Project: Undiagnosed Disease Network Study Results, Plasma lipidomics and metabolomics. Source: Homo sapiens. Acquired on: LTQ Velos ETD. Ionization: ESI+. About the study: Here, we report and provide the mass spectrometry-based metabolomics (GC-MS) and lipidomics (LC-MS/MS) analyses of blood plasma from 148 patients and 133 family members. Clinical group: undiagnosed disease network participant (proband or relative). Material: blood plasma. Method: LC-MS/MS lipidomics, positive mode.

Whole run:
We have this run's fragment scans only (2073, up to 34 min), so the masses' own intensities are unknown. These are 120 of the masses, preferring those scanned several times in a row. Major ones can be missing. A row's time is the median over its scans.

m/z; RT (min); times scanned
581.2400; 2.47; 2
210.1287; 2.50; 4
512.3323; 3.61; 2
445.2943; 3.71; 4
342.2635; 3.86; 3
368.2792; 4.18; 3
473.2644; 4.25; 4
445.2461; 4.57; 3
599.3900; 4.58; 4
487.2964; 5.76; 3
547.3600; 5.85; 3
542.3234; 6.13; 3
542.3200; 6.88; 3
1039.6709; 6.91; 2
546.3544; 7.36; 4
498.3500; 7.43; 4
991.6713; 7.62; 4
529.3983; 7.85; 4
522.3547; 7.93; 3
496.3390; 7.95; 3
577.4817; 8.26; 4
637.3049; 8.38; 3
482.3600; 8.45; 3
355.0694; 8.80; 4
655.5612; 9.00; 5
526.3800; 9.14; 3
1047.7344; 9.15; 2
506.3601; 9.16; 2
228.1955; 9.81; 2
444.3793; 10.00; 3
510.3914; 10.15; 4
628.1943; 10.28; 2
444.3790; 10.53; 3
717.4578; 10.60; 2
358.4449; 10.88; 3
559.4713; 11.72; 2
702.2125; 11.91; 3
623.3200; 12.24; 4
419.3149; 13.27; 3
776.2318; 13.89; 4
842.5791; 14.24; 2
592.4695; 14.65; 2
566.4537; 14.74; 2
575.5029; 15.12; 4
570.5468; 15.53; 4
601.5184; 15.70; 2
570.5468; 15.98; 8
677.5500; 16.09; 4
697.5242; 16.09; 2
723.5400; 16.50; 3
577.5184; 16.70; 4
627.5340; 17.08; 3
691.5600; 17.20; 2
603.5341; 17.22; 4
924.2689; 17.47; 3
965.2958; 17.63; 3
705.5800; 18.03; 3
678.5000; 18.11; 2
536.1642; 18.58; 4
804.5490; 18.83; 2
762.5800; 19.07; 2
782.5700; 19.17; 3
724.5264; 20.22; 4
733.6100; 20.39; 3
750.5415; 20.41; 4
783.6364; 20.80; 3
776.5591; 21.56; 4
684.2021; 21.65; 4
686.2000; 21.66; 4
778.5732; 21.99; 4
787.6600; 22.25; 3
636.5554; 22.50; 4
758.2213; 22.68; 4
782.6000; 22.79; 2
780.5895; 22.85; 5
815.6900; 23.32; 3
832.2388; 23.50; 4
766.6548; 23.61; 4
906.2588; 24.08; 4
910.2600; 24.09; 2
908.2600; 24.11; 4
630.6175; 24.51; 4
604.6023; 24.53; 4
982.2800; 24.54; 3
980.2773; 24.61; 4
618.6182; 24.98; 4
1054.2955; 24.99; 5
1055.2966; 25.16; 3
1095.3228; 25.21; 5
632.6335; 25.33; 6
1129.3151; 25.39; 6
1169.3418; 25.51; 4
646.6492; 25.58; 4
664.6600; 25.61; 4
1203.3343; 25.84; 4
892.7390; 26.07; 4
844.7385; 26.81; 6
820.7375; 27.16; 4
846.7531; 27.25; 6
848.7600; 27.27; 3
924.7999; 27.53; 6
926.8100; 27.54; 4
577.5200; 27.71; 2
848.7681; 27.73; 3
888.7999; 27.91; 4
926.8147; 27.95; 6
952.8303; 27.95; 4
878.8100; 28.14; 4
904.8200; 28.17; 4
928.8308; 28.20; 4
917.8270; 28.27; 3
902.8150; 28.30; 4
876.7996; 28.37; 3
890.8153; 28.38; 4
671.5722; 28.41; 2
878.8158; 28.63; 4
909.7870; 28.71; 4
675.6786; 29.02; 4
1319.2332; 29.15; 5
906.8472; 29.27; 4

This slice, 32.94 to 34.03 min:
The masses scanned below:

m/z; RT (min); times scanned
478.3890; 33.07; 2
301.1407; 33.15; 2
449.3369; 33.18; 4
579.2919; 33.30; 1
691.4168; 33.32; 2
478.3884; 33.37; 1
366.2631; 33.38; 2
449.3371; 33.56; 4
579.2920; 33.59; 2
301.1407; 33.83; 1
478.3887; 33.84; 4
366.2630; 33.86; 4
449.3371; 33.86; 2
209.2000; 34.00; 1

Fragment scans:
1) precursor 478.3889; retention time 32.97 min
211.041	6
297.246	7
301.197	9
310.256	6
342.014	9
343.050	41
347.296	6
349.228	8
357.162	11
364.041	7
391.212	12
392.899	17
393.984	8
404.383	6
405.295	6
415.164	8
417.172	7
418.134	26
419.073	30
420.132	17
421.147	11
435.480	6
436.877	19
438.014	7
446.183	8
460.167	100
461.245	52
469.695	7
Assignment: Best ion formula, uncertain: C29H52NO4+. This scan alone may not settle the call. Much of the strong signal is not assigned to this ion.

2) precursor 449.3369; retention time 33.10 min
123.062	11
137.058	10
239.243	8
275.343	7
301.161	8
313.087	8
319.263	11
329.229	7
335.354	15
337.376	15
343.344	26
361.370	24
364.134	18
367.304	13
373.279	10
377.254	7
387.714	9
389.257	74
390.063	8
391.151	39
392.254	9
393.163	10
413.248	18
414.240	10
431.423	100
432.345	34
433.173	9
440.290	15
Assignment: Best ion formula, uncertain: C26H45N2O4+. Much of the strong signal is not assigned to this ion.

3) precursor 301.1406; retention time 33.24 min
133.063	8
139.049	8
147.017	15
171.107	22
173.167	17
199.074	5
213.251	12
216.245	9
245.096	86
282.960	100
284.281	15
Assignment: Best ion formula, uncertain: C16H22NaO4+. This scan alone may not settle the call. Much of the strong signal is not assigned to this ion.

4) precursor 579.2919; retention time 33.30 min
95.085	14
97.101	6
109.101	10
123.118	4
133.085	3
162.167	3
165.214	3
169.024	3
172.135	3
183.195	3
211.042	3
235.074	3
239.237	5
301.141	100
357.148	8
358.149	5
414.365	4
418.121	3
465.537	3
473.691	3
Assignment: Best ion formula, uncertain: C32H44NaO8+.
Annotated peaks: m/z 301.141 C16H22NaO4+ | m/z 239.237 C16H31O+ | m/z 109.101 C8H13+ | m/z 97.101 C7H13+ | m/z 95.085 C7H11+

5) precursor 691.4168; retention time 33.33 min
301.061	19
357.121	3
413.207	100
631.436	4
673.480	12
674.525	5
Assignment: Best ion formula, uncertain: C40H60NaO8+. This scan alone may not settle the call.

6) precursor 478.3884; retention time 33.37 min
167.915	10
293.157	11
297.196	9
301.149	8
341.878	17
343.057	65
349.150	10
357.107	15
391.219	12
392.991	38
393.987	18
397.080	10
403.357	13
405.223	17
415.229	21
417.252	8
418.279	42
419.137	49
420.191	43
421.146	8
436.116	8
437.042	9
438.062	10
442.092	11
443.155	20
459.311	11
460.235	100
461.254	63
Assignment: Best ion formula, uncertain: C29H52NO4+. Much of the strong signal is not assigned to this ion.

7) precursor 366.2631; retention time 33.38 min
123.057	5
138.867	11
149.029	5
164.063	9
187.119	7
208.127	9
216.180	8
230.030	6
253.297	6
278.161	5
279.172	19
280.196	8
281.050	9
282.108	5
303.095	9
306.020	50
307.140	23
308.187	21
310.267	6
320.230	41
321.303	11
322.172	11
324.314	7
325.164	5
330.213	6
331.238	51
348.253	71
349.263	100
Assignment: Ion C21H36NO4+, likely [M+H]+ of C21H35NO4; structure open. Much of the strong signal is not assigned to this ion.

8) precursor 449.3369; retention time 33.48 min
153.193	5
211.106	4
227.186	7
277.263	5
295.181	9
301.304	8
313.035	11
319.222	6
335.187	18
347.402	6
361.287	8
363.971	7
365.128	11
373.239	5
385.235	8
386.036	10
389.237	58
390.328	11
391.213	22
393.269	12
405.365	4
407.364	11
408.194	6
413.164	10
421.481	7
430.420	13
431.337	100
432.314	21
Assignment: Best ion formula, uncertain: C26H45N2O4+. This scan alone may not settle the call. Much of the strong signal is not assigned to this ion.

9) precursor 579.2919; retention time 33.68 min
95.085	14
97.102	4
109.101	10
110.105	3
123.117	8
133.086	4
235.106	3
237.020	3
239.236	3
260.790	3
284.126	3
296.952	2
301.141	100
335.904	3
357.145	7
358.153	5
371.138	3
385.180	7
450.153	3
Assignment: Best ion formula, uncertain: C32H44NaO8+.
Annotated peaks: m/z 357.145 C22H22NaO3+ | m/z 301.141 C16H22NaO4+ | m/z 123.117 C9H15+ | m/z 109.101 C8H13+ | m/z 97.102 C7H13+ | m/z 95.085 C7H11+

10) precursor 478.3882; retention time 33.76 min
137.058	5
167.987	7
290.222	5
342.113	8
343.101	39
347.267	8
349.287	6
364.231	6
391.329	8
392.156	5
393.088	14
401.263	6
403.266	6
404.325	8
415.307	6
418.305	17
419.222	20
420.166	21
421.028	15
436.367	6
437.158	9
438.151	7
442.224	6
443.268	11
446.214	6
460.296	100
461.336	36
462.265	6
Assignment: Best ion formula, uncertain: C29H52NO4+. Much of the strong signal is not assigned to this ion.

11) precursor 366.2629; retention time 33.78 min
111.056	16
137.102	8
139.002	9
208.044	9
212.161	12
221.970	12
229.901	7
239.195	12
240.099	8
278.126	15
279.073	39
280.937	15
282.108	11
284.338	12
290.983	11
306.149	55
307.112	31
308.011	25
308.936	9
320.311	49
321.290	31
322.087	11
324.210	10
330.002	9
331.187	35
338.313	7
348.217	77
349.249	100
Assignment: Best ion formula, uncertain: C21H36NO4+. This scan alone may not settle the call. Much of the strong signal is not assigned to this ion.

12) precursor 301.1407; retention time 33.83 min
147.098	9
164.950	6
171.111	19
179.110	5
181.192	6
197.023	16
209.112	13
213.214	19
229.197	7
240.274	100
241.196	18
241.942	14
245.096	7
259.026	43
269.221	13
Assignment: Best ion formula, uncertain: C16H22NaO4+. This scan alone may not settle the call. Much of the strong signal is not assigned to this ion.

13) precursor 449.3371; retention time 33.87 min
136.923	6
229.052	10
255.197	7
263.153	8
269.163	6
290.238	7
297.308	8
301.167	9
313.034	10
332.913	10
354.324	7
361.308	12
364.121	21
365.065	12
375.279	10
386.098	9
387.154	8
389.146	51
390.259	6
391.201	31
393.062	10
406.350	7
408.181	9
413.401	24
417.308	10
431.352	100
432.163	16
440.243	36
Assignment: Best ion formula, uncertain: C26H45N2O4+. This scan alone may not settle the call. Much of the strong signal is not assigned to this ion.

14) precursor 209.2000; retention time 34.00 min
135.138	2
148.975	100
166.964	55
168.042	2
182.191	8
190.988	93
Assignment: Likely siloxane background ion. This scan alone may not settle the call.

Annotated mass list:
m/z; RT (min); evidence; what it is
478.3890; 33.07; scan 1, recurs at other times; tentatively C29H52NO4+ (the spectrum may be mixed) (perhaps background, or a peak's tail)
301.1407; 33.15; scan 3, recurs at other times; tentatively C16H22NaO4+ (the spectrum may be mixed) (perhaps background, or a peak's tail)
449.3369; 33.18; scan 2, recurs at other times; tentatively C26H45N2O4+ (the spectrum may be mixed) (perhaps background, or a peak's tail)
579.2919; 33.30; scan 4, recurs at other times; tentatively C32H44NaO8+ (perhaps background, or a peak's tail)
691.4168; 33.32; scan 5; tentatively C40H60NaO8+
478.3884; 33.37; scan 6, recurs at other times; tentatively C29H52NO4+ (the spectrum may be mixed) (perhaps background, or a peak's tail)
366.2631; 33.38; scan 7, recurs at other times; probably C21H35NO4 [M+H]+ (the spectrum may be mixed) (perhaps background, or a peak's tail)
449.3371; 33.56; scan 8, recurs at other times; tentatively C26H45N2O4+ (the spectrum may be mixed) (perhaps background, or a peak's tail)
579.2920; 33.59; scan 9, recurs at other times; tentatively C32H44NaO8+ (perhaps background, or a peak's tail)
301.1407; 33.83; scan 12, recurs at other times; tentatively C16H22NaO4+ (the spectrum may be mixed) (perhaps background, or a peak's tail)
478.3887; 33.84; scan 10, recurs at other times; tentatively C29H52NO4+ (the spectrum may be mixed) (perhaps background, or a peak's tail)
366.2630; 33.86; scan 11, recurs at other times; tentatively C21H36NO4+ (the spectrum may be mixed) (perhaps background, or a peak's tail)
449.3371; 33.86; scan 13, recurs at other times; tentatively C26H45N2O4+ (the spectrum may be mixed) (perhaps background, or a peak's tail)
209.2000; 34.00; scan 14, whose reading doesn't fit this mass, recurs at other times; unknown (perhaps background, or a peak's tail)